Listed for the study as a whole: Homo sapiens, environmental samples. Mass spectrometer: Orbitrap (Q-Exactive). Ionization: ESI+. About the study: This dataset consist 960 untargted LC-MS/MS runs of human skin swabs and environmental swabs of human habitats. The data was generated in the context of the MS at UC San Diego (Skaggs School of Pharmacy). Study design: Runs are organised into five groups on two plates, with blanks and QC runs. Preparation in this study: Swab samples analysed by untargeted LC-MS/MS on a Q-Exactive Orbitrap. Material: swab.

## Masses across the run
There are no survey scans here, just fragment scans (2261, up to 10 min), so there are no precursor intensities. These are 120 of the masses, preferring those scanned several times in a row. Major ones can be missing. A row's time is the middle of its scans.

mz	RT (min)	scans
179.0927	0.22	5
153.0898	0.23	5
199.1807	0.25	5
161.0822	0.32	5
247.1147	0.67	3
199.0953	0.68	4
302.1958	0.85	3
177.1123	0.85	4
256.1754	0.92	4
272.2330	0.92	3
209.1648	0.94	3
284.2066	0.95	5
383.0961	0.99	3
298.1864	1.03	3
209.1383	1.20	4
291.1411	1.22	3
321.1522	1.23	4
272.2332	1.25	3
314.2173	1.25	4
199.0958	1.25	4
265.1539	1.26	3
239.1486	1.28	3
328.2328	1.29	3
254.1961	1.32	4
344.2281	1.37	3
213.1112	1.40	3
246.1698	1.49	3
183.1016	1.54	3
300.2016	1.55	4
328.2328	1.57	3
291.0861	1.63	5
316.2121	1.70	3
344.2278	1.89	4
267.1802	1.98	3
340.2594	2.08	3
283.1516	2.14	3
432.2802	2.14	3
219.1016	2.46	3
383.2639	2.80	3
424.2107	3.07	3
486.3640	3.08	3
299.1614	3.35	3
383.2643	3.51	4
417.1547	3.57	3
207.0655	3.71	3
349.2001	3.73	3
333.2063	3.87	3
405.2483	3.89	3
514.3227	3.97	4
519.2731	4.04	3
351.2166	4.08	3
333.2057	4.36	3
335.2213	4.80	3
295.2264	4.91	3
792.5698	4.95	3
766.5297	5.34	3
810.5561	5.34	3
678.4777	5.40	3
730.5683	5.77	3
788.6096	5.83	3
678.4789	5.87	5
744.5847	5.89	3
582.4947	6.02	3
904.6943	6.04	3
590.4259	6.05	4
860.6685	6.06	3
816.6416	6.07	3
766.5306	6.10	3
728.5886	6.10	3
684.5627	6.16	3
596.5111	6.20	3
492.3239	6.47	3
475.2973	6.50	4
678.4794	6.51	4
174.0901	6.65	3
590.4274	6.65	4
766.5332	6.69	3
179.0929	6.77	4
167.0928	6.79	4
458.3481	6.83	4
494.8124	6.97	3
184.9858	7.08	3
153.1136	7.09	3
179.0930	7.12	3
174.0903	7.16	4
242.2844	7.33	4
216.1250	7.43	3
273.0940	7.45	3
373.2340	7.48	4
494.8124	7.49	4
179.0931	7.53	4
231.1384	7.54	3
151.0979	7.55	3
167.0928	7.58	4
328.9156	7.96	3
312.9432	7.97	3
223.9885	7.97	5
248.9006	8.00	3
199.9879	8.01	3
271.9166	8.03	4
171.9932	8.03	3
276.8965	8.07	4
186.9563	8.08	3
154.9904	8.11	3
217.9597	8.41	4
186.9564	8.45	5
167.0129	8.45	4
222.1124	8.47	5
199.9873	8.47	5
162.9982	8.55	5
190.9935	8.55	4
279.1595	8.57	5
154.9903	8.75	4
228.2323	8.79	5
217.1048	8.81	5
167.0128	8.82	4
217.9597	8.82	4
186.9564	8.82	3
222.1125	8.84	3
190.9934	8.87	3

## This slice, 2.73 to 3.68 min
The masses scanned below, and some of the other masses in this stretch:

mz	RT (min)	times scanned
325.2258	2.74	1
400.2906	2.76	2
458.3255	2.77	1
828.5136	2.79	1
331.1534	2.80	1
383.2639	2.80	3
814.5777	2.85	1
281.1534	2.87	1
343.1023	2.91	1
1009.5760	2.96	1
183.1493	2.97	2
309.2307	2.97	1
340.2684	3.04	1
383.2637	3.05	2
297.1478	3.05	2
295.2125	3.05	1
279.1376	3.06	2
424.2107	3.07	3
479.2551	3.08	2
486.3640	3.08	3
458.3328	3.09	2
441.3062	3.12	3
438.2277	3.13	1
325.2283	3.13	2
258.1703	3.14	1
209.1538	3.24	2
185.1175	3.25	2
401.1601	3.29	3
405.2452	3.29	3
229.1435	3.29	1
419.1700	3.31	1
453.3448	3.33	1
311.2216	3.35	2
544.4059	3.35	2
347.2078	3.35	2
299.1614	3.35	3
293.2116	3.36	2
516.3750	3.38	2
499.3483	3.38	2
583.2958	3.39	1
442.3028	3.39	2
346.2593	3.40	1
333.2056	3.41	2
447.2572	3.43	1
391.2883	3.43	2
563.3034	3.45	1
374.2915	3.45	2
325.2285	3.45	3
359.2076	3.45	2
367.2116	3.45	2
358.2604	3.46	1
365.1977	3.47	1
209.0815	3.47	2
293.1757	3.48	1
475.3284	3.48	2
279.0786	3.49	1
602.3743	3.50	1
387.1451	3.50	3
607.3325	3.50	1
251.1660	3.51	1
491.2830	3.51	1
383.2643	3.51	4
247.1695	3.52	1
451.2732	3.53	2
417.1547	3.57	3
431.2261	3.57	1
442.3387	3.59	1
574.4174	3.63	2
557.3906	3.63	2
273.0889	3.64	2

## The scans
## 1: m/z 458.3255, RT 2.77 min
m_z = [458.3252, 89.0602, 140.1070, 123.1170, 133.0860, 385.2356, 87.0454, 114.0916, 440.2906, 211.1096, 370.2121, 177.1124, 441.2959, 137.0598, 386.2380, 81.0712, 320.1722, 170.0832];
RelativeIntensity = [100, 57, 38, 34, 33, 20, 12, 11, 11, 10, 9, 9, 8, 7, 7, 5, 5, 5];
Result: Small ions: 140.1070 C8H14NO+, 123.1170 C9H15+, 114.0916 C6H12NO+, 89.0602 C4H9O2+. Commonly read as 89.0602 (polyethylene glycol unit), though other structures fit.

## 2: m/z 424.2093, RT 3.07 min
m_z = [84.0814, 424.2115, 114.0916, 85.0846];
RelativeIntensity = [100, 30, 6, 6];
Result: Tentatively COc1ccc(C2CC(OC(=O)C=Cc3ccc(O)cc3)CC3CCCCN32)cc1O or a related isomer (C25H29NO5, [M+H]+).
Structure candidates for C25H29NO5 [M+H]+, most likely first: COc1ccc(C2CC(OC(=O)C=Cc3ccc(O)cc3)CC3CCCCN32)cc1O (32%) | not listed (68%)
Peaks: m/z 424.2115 precursor | m/z 114.0916 C6H12NO+ | m/z 84.0814 C5H10N+

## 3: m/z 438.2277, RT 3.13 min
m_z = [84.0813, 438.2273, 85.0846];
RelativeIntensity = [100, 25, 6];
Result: Small ions: 84.0813 C5H10N+. Commonly read as 84.0813 (lysine or pipecolate immonium), though other structures fit. Tentative formulas, best first: C26H32NO5+, score 0.72. The first would be C26H31NO5 as [M+H]+.

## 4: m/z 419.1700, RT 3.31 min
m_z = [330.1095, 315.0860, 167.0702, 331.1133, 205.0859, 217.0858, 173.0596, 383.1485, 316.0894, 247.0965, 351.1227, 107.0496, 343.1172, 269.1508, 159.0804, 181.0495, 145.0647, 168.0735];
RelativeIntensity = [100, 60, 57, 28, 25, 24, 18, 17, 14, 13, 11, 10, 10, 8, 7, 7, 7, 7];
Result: [M+H]+ of C22H26O8; probably syringaresinol, COc1cc(C2OCC3C(c4cc(OC)c(O)c(OC)c4)OCC23)cc(OC)c1O or a near isomer.
Structure candidates for C22H26O8 [M+H]+, most likely first: syringaresinol, COc1cc(C2OCC3C(c4cc(OC)c(O)c(OC)c4)OCC23)cc(OC)c1O (33%) | not listed (67%)
Peaks: m/z 383.1485 C22H23O6+ (2 H2O lost) | m/z 351.1227 C21H19O5+ | m/z 343.1172 C19H19O6+ (C3H8O2 lost) | m/z 330.1095 C18H18O6+• | m/z 315.0860 C17H15O6+ | m/z 247.0965 C14H15O4+ | m/z 217.0858 C13H13O3+ | m/z 205.0859 C12H13O3+ | m/z 181.0495 C9H9O4+ | m/z 173.0596 C11H9O2+ | m/z 167.0702 C9H11O3+ | m/z 159.0804 C11H11O+ | m/z 145.0647 C10H9O+ | m/z 107.0496 C7H7O+

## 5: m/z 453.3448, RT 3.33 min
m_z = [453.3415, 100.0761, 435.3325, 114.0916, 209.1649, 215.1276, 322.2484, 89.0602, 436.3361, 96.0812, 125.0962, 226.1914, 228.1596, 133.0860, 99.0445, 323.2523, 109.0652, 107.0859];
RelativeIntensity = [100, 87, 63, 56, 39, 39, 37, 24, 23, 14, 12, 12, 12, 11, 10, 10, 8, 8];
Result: Small ions: 125.0962 C8H13O+, 114.0916 C6H12NO+, 109.0652 C7H9O+, 107.0859 C8H11+, 100.0761 C5H10NO+, 99.0445 C5H7O2+, 96.0812 C6H10N+, 89.0602 C4H9O2+. Commonly read as 89.0602 (polyethylene glycol unit), though other structures fit.

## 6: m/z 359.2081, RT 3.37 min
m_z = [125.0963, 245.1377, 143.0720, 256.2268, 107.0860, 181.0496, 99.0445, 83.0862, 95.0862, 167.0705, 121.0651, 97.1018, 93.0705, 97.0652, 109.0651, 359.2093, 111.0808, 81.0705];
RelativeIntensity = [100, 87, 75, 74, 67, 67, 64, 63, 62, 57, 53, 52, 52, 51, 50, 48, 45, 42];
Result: Small ions: 125.0963 C8H13O+, 121.0651 C8H9O+, 111.0808 C7H11O+, 109.0651 C7H9O+, 107.0860 C8H11+, 99.0445 C5H7O2+, 97.1018 C7H13+, 97.0652 C6H9O+, 95.0862 C7H11+, 93.0705 C7H9+, 83.0862 C6H11+, 81.0705 C6H9+.

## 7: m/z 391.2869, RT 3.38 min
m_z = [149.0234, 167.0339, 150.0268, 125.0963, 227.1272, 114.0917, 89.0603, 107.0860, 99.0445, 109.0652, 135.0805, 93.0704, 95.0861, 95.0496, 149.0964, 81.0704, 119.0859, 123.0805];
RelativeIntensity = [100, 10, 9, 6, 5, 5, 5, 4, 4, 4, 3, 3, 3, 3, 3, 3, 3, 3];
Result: Small ions: 125.0963 C8H13O+, 114.0917 C6H12NO+. Tentative formulas, best first: C21H43O4S+, score 0.18.

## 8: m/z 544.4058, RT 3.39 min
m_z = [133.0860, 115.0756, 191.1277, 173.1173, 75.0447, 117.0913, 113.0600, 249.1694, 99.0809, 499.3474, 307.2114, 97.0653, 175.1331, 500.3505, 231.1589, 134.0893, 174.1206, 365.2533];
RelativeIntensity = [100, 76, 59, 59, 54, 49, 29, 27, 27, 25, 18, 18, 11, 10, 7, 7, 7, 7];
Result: Likely formula C26H54O10 ([M+NH4]+, ion C26H58NO10+).
Peaks: m/z 499.3474 C24H51O10+ (C2H7N lost) | m/z 249.1694 C12H25O5+ | m/z 231.1589 C12H23O4+ | m/z 191.1277 C9H19O4+ | m/z 175.1331 C9H19O3+ | m/z 173.1173 C9H17O3+ | m/z 117.0913 C6H13O2+ | m/z 115.0756 C6H11O2+ | m/z 113.0600 C6H9O2+ | m/z 99.0809 C6H11O+ | m/z 97.0653 C6H9O+ | m/z 75.0447 C3H7O2+

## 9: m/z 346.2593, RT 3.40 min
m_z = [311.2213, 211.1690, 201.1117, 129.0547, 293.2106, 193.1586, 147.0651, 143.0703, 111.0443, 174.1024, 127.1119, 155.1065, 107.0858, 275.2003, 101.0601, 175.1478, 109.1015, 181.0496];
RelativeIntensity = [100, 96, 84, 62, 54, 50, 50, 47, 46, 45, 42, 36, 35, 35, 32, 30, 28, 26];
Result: Ion formula C18H36NO5+; adduct and structure open. A better scan would help confirm this.
Peaks: m/z 311.2213 C18H31O4+ (H2O + NH3 lost) | m/z 293.2106 C18H29O3+ (2 H2O + NH3 lost) | m/z 275.2003 C18H27O2+ | m/z 211.1690 C13H23O2+ | m/z 201.1117 C10H17O4+ | m/z 175.1478 C13H19+ | m/z 155.1065 C9H15O2+ | m/z 147.0651 C6H11O4+ | m/z 143.0703 C7H11O3+ | m/z 129.0547 C6H9O3+ | m/z 127.1119 C8H15O+ | m/z 111.0443 C6H7O2+ | m/z 109.1015 C8H13+ | m/z 107.0858 C8H11+ | m/z 101.0601 C5H9O2+

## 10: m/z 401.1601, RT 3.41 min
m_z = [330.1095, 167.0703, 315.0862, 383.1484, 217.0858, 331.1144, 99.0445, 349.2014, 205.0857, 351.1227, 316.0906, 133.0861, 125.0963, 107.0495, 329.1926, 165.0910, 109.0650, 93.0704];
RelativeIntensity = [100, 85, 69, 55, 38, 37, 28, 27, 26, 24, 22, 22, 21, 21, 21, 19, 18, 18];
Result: Comes out with scan 4, and together they fit one molecule, C22H26O8, as [M+H]+ there and [M+H-H2O]+ here. That would make the ion C22H25O7+.
Peaks: m/z 383.1484 C22H23O6+ (H2O lost) | m/z 351.1227 C21H19O5+ | m/z 330.1095 C18H18O6+• | m/z 315.0862 C17H15O6+ (C5H10O lost) | m/z 217.0858 C13H13O3+ | m/z 205.0857 C12H13O3+ | m/z 167.0703 C9H11O3+ | m/z 165.0910 C10H13O2+ | m/z 125.0963 C8H13O+ | m/z 109.0650 C7H9O+ | m/z 107.0495 C7H7O+ | m/z 99.0445 C5H7O2+ | m/z 93.0704 C7H9+

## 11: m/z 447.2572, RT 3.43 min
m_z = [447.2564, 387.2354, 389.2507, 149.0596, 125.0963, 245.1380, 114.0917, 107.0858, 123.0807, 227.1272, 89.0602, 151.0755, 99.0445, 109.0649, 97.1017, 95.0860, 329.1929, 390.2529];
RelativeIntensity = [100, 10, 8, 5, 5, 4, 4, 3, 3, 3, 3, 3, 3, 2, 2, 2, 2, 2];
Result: Tentative composition C20H40NaO9+. This ion alone may not settle the call.
Peaks: m/z 447.2564 precursor | m/z 389.2507 C18H38NaO7+ (C2H2O2 lost) | m/z 387.2354 C18H36NaO7+ (C2H4O2 lost) | m/z 329.1929 C15H30NaO6+ | m/z 245.1380 C12H21O5+ | m/z 227.1272 C12H19O4+ | m/z 151.0755 C9H11O2+ | m/z 149.0596 C9H9O2+ | m/z 125.0963 C8H13O+ | m/z 123.0807 C8H11O+ | m/z 109.0649 C7H9O+ | m/z 107.0858 C8H11+ | m/z 99.0445 C5H7O2+ | m/z 97.1017 C7H13+ | m/z 95.0860 C7H11+ | m/z 89.0602 C4H9O2+

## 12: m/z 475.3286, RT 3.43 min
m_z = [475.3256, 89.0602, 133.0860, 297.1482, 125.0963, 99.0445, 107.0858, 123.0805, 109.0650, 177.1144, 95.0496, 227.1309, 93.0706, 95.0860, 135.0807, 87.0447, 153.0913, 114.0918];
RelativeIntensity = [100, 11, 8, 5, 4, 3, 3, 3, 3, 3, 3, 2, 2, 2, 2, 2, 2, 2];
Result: Small ions: 135.0807 C9H11O+, 125.0963 C8H13O+, 123.0805 C8H11O+, 114.0918 C6H12NO+, 109.0650 C7H9O+, 107.0858 C8H11+, 99.0445 C5H7O2+, 95.0860 C7H11+, 95.0496 C6H7O+, 93.0706 C7H9+, 89.0602 C4H9O2+, 87.0447 C4H7O2+. Commonly read as 89.0602 (polyethylene glycol unit), though other structures fit.

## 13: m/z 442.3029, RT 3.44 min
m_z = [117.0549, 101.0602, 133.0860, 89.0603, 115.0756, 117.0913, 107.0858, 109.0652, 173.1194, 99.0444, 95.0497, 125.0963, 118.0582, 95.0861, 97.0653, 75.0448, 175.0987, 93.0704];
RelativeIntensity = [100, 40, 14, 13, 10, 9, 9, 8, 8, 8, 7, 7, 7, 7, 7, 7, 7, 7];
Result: Likely formula C20H40O9 ([M+NH4]+, ion C20H44NO9+). A better scan would help confirm this.
Peaks: m/z 125.0963 C8H13O+ | m/z 117.0913 C6H13O2+ | m/z 117.0549 C5H9O3+ | m/z 115.0756 C6H11O2+ | m/z 109.0652 C7H9O+ | m/z 107.0858 C8H11+ | m/z 101.0602 C5H9O2+ | m/z 99.0444 C5H7O2+ | m/z 97.0653 C6H9O+ | m/z 95.0861 C7H11+ | m/z 95.0497 C6H7O+ | m/z 93.0704 C7H9+ | m/z 89.0603 C4H9O2+ | m/z 75.0448 C3H7O2+

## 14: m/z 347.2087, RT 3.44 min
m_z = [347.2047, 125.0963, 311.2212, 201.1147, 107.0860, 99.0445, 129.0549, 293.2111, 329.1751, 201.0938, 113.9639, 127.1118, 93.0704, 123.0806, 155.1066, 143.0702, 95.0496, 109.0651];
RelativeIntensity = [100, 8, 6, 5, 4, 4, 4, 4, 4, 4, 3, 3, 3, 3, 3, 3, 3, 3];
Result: Small ions: 129.0549 C6H9O3+, 127.1118 C8H15O+, 125.0963 C8H13O+, 123.0806 C8H11O+, 109.0651 C7H9O+, 107.0860 C8H11+, 99.0445 C5H7O2+, 95.0496 C6H7O+, 93.0704 C7H9+.

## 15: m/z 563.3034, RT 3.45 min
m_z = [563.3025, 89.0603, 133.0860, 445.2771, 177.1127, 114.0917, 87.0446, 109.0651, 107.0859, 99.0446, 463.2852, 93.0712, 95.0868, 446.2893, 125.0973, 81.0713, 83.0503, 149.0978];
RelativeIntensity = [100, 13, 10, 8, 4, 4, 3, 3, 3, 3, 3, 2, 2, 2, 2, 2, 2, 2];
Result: Likely formula C25H48O12 ([M+Na]+, ion C25H48NaO12+). This ion alone may not settle the call.
Peaks: m/z 563.3025 precursor | m/z 445.2771 C21H42NaO8+ | m/z 177.1127 C8H17O4+ | m/z 109.0651 C7H9O+ | m/z 107.0859 C8H11+ | m/z 99.0446 C5H7O2+ | m/z 89.0603 C4H9O2+ | m/z 87.0446 C4H7O2+

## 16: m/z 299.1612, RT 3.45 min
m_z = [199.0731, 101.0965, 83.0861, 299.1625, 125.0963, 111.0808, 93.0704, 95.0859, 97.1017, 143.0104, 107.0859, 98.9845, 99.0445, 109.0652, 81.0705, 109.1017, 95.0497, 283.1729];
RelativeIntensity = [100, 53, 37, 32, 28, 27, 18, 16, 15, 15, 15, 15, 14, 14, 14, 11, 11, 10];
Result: [M+H]+ of C12H27O6P; best candidate, uncertain: Bis(2-butoxyethyl) hydrogen phosphate, CCCCOCCOP(=O)(O)OCCOCCCC. Likely class: Organic phosphoric acids and derivatives.
Structure candidates for C12H27O6P [M+H]+, most likely first: Bis(2-butoxyethyl) hydrogen phosphate, CCCCOCCOP(=O)(O)OCCOCCCC (55%) | not listed (45%)
Peaks: m/z 299.1625 precursor | m/z 199.0731 C6H16O5P+ | m/z 143.0104 C2H8O5P+ | m/z 125.0963 C8H13O+ | m/z 111.0808 C7H11O+ | m/z 109.1017 C8H13+ | m/z 109.0652 C7H9O+ | m/z 107.0859 C8H11+ | m/z 101.0965 C6H13O+ | m/z 99.0445 C5H7O2+ | m/z 98.9845 H4O4P+ | m/z 97.1017 C7H13+ | m/z 95.0859 C7H11+ | m/z 95.0497 C6H7O+ | m/z 93.0704 C7H9+ | m/z 83.0861 C6H11+ | m/z 81.0705 C6H9+

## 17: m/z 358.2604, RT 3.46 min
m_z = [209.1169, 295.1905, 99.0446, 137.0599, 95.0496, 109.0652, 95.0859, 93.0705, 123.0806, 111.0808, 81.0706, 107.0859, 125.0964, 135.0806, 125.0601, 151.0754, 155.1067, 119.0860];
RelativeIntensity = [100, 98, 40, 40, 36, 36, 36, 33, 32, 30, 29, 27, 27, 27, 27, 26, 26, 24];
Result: Tentative composition C19H36NO5+. A better scan would help confirm this.
Peaks: m/z 295.1905 C17H27O4+ | m/z 155.1067 C9H15O2+ | m/z 151.0754 C9H11O2+ | m/z 137.0599 C8H9O2+ | m/z 135.0806 C9H11O+ | m/z 125.0964 C8H13O+ | m/z 125.0601 C7H9O2+ | m/z 123.0806 C8H11O+ | m/z 119.0860 C9H11+ | m/z 111.0808 C7H11O+ | m/z 109.0652 C7H9O+ | m/z 107.0859 C8H11+ | m/z 99.0446 C5H7O2+ | m/z 95.0859 C7H11+ | m/z 95.0496 C6H7O+ | m/z 93.0705 C7H9+ | m/z 81.0706 C6H9+

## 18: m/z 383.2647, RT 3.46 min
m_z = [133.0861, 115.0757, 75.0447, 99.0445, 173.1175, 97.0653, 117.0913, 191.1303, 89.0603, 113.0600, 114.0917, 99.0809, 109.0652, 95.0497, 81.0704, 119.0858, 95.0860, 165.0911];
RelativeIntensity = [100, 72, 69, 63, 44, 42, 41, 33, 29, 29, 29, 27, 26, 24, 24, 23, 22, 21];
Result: Small ions: 173.1175 C9H17O3+, 119.0858 C9H11+, 117.0913 C6H13O2+, 115.0757 C6H11O2+, 114.0917 C6H12NO+, 113.0600 C6H9O2+, 109.0652 C7H9O+, 99.0809 C6H11O+, 99.0445 C5H7O2+, 97.0653 C6H9O+, 95.0860 C7H11+, 95.0497 C6H7O+, 89.0603 C4H9O2+, 81.0704 C6H9+, 75.0447 C3H7O2+. Commonly read as 89.0603 (polyethylene glycol unit), though other structures fit. Tentative formulas, best first: C19H35N4O4+, score 0.43.

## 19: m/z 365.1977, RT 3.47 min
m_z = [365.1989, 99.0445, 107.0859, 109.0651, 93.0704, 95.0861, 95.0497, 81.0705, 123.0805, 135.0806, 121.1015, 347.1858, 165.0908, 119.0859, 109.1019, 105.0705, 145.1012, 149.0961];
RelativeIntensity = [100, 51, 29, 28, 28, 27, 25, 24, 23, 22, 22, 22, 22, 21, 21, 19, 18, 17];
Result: Tentative formulas, best first: C21H25N4O2+, score 0.79. The first would be C21H24N4O2 as [M+H]+. If C21H25N4O2+: fragment formulas: 347.1858 C21H23N4O+, 165.0908 C10H13O2+, 149.0961 C10H13O+, 145.1012 C11H13+, 135.0806 C9H11O+, 123.0805 C8H11O+, 121.1015 C9H13+, 119.0859 C9H11+, 109.1019 C8H13+, 109.0651 C7H9O+, 107.0859 C8H11+, 105.0705 C8H9+, 99.0445 C5H7O2+, 95.0861 C7H11+, 95.0497 C6H7O+, 93.0704 C7H9+, 81.0705 C6H9+.

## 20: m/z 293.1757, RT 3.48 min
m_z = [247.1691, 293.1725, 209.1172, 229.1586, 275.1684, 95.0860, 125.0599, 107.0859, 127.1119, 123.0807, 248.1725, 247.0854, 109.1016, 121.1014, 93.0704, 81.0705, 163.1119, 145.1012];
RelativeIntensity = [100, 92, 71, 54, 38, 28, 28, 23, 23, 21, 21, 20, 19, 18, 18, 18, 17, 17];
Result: Tentative formulas, best first: C17H25O4+, score 0.82. The first would be C17H24O4 as [M+H]+. If C17H25O4+: fragments: 247.1691 C16H23O2+, 229.1586 C16H21O+, 209.1172 C12H17O3+, 163.1119 C11H15O+, 145.1012 C11H13+, 127.1119 C8H15O+, 125.0599 C7H9O2+, 123.0807 C8H11O+, 121.1014 C9H13+, 109.1016 C8H13+, 107.0859 C8H11+, 95.0860 C7H11+, 93.0704 C7H9+, 81.0705 C6H9+. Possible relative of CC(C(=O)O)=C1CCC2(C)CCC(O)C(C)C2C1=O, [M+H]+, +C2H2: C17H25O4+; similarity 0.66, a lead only.

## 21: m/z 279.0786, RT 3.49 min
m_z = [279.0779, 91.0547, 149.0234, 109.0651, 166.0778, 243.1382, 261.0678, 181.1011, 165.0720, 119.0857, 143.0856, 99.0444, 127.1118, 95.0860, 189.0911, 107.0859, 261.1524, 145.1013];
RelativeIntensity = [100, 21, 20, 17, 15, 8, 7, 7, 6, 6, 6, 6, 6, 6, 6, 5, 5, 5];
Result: Neutral losses: H2O to 261.0678, H3PO4 to 181.1011. Tentative formulas, best first: C14H16O4P+, score 0.78; C15H16ClO3+, score 0.12. The first would be C14H15O4P as [M+H]+. If C14H16O4P+: assigned product ions: 261.0678 C14H14O3P+, 181.1011 C14H13+, 145.1013 C11H13+, 143.0856 C11H11+, 119.0857 C9H11+, 109.0651 C7H9O+, 107.0859 C8H11+, 95.0860 C7H11+, 91.0547 C7H7+.

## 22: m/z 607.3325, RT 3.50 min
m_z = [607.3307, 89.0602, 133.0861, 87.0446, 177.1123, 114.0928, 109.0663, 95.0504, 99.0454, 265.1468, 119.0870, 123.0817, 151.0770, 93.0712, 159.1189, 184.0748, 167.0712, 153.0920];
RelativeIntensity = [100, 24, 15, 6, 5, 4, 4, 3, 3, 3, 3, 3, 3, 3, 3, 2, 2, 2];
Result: Likely formula C27H52O13 ([M+Na]+, ion C27H52NaO13+). This ion alone may not settle the call.
Peaks: m/z 607.3307 precursor | m/z 177.1123 C8H17O4+ | m/z 167.0712 C9H11O3+ | m/z 153.0920 C9H13O2+ | m/z 89.0602 C4H9O2+ | m/z 87.0446 C4H7O2+

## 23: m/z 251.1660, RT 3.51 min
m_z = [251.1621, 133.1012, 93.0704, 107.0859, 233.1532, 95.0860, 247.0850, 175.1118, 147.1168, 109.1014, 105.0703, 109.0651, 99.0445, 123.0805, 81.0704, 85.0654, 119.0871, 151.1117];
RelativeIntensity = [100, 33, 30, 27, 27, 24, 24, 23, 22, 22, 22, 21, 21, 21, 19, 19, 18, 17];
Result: Small ions: 147.1168 C11H15+, 123.0805 C8H11O+, 109.1014 C8H13+, 109.0651 C7H9O+, 107.0859 C8H11+, 105.0703 C8H9+, 99.0445 C5H7O2+, 95.0860 C7H11+, 93.0704 C7H9+, 85.0654 C5H9O+, 81.0704 C6H9+.

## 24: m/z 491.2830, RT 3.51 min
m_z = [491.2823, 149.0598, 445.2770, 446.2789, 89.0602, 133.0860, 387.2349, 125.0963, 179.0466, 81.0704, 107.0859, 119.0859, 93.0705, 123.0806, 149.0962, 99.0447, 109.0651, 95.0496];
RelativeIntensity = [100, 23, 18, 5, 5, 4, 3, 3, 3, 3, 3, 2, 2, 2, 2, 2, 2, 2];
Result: Tentative composition C22H44NaO10+. This ion alone may not settle the call.
Peaks: m/z 491.2823 precursor | m/z 445.2770 C21H42NaO8+ (CH2O2 lost) | m/z 387.2349 C18H36NaO7+ | m/z 149.0962 C10H13O+ | m/z 149.0598 C9H9O2+ | m/z 125.0963 C8H13O+ | m/z 123.0806 C8H11O+ | m/z 119.0859 C9H11+ | m/z 109.0651 C7H9O+ | m/z 107.0859 C8H11+ | m/z 99.0447 C5H7O2+ | m/z 95.0496 C6H7O+ | m/z 93.0705 C7H9+ | m/z 89.0602 C4H9O2+ | m/z 81.0704 C6H9+

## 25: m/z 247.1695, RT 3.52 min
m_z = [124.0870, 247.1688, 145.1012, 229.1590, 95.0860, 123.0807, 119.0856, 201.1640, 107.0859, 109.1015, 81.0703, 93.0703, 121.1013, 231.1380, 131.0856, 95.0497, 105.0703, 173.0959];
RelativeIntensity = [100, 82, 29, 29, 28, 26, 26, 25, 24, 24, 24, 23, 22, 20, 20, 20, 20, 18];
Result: Ion formula C16H23O2+; adduct and structure open.
Peaks: m/z 247.1688 precursor | m/z 231.1380 C15H19O2+ (CH4 lost) | m/z 229.1590 C16H21O+ (H2O lost) | m/z 201.1640 C15H21+ (CH2O2 lost) | m/z 173.0959 C12H13O+ (C4H10O lost) | m/z 145.1012 C11H13+ | m/z 131.0856 C10H11+ | m/z 123.0807 C8H11O+ | m/z 121.1013 C9H13+ | m/z 119.0856 C9H11+ | m/z 109.1015 C8H13+ | m/z 107.0859 C8H11+ | m/z 105.0703 C8H9+ | m/z 95.0860 C7H11+ | m/z 95.0497 C6H7O+ | m/z 93.0703 C7H9+ | m/z 81.0703 C6H9+

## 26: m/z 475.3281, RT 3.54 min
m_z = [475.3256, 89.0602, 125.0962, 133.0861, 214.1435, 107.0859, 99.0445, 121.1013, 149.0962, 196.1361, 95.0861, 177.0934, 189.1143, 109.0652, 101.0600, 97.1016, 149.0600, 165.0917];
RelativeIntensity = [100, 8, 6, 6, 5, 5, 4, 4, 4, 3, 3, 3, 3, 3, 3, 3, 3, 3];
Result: Small ions: 165.0917 C10H13O2+, 149.0962 C10H13O+, 125.0962 C8H13O+, 121.1013 C9H13+, 109.0652 C7H9O+, 107.0859 C8H11+, 101.0600 C5H9O2+, 99.0445 C5H7O2+, 97.1016 C7H13+, 95.0861 C7H11+, 89.0602 C4H9O2+. Commonly read as 89.0602 (polyethylene glycol unit), though other structures fit.

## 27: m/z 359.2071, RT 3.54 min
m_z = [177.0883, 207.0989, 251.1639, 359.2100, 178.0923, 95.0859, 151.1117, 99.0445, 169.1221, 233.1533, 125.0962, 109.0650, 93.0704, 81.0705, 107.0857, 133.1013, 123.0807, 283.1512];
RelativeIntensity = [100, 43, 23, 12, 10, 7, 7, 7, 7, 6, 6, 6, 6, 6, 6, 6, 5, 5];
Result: Tentative composition C18H31O7+. This ion alone may not settle the call. Much of the strong signal is not assigned to this ion.

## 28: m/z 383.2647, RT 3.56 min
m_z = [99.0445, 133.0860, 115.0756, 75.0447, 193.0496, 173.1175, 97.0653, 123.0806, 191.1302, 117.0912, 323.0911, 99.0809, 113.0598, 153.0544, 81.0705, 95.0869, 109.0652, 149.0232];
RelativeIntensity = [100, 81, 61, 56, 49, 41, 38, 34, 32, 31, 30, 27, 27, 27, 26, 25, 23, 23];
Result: Small ions: 173.1175 C9H17O3+, 123.0806 C8H11O+, 117.0912 C6H13O2+, 115.0756 C6H11O2+, 113.0598 C6H9O2+, 109.0652 C7H9O+, 99.0809 C6H11O+, 99.0445 C5H7O2+, 97.0653 C6H9O+, 81.0705 C6H9+, 75.0447 C3H7O2+. Tentative formulas, best first: C19H35N4O4+, score 0.33.

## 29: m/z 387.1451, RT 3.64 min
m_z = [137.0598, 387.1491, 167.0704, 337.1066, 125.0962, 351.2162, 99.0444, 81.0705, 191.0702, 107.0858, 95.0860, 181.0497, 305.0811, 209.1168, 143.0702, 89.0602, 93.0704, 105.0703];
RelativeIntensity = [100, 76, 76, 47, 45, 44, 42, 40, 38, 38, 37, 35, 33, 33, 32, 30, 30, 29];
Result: Small ions: 125.0962 C8H13O+, 107.0858 C8H11+, 105.0703 C8H9+, 99.0444 C5H7O2+, 95.0860 C7H11+, 93.0704 C7H9+, 89.0602 C4H9O2+, 81.0705 C6H9+. Commonly read as 89.0602 (polyethylene glycol unit), though other structures fit. Tentative formulas, best first: C21H23O7+, score 0.23.

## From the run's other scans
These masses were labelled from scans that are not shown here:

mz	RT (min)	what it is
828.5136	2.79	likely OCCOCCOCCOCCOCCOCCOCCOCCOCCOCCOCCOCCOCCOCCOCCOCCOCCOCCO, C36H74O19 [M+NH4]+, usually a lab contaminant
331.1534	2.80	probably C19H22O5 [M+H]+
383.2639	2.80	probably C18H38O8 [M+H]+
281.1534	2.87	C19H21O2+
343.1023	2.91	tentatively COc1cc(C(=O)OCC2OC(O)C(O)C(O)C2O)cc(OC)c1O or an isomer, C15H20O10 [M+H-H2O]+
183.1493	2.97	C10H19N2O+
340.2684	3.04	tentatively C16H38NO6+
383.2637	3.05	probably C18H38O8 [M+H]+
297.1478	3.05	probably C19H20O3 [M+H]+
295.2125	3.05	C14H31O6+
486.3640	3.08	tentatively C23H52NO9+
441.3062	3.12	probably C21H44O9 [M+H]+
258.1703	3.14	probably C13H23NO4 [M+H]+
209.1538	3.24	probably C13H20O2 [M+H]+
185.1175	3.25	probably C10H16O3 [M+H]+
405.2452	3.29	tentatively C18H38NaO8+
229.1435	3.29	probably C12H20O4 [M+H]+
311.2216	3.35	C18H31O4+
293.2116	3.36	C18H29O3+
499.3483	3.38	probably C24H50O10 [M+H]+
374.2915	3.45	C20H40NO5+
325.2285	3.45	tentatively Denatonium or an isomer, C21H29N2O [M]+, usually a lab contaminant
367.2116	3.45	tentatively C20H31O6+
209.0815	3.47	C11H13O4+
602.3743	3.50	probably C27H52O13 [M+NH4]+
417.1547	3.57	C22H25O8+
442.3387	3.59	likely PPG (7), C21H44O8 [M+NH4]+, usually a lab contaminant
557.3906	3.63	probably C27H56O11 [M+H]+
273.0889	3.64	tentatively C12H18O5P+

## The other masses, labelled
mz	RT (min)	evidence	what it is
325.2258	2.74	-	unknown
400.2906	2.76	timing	probably [M+NH4]+ of the molecule that gives 383.2639 (C18H38O8)
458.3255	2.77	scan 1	unknown
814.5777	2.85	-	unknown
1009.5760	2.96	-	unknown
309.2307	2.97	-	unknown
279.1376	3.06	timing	probably [M+H-H2O]+ of the molecule that gives 297.1478 (C19H20O3)
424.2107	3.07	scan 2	tentatively COc1ccc(C2CC(OC(=O)C=Cc3ccc(O)cc3)CC3CCCCN32)cc1O or an isomer, C25H29NO5 [M+H]+
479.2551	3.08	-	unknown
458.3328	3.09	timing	probably [M+NH4]+ of the molecule that gives 441.3062 (C21H44O9)
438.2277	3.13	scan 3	unknown
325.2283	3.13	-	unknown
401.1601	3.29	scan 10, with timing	probably [M+H-H2O]+ of the molecule that gives 419.1700 (likely syringaresinol or an isomer)
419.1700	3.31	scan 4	likely syringaresinol or an isomer, C22H26O8 [M+H]+
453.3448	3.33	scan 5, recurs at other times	unknown (perhaps background, or a peak's tail)
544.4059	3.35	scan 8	probably C26H54O10 [M+NH4]+
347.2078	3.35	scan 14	unknown
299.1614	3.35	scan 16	tentatively Bis(2-butoxyethyl) hydrogen phosphate, C12H27O6P [M+H]+, usually a lab contaminant
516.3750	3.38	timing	probably [M+NH4]+ of the molecule that gives 499.3483 (C24H50O10)
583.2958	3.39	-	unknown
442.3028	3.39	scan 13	probably C20H40O9 [M+NH4]+
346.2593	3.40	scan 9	probably C18H36NO5+
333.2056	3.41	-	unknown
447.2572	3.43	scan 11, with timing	probably [M+Na]+ of the molecule that gives 442.3028 (C20H40O9)
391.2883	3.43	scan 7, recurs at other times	unknown (perhaps background, or a peak's tail)
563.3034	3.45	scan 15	probably C25H48O12 [M+Na]+
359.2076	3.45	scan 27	tentatively C18H31O7+ (the spectrum may be mixed)
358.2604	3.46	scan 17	tentatively C19H36NO5+
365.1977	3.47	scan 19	unknown
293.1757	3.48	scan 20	unknown
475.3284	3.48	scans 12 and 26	unknown
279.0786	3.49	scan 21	unknown
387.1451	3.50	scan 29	unknown
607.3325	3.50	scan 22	probably C27H52O13 [M+Na]+
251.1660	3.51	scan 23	unknown
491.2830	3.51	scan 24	tentatively C22H44NaO10+
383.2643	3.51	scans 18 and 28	unknown
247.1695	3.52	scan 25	C16H23O2+
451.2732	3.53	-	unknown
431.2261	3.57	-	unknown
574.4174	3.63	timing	probably [M+NH4]+ of the molecule that gives 557.3906 (C27H56O11)

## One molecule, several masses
- At 2.80 min, 2 masses probably come from one molecule, C18H38O8: 383.2639 [M+H]+ and 400.2906 [M+NH4]+.
- At 3.05 min, 2 masses probably come from one molecule, C19H20O3: 297.1478 [M+H]+ and 279.1376 [M+H-H2O]+.
- At 3.12 min, 2 masses probably come from one molecule, C21H44O9: 441.3062 [M+H]+ and 458.3328 [M+NH4]+.
- At 3.31 min, 2 masses probably come from one molecule, likely syringaresinol or an isomer (C22H26O8): 419.1700 [M+H]+ and 401.1601 [M+H-H2O]+.
- At 3.38 min, 2 masses probably come from one molecule, C24H50O10: 499.3483 [M+H]+ and 516.3750 [M+NH4]+.
- At 3.39 min, 2 masses probably come from one molecule, C20H40O9: 442.3028 [M+NH4]+ and 447.2572 [M+Na]+.
- At 3.63 min, 2 masses probably come from one molecule, C27H56O11: 557.3906 [M+H]+ and 574.4174 [M+NH4]+.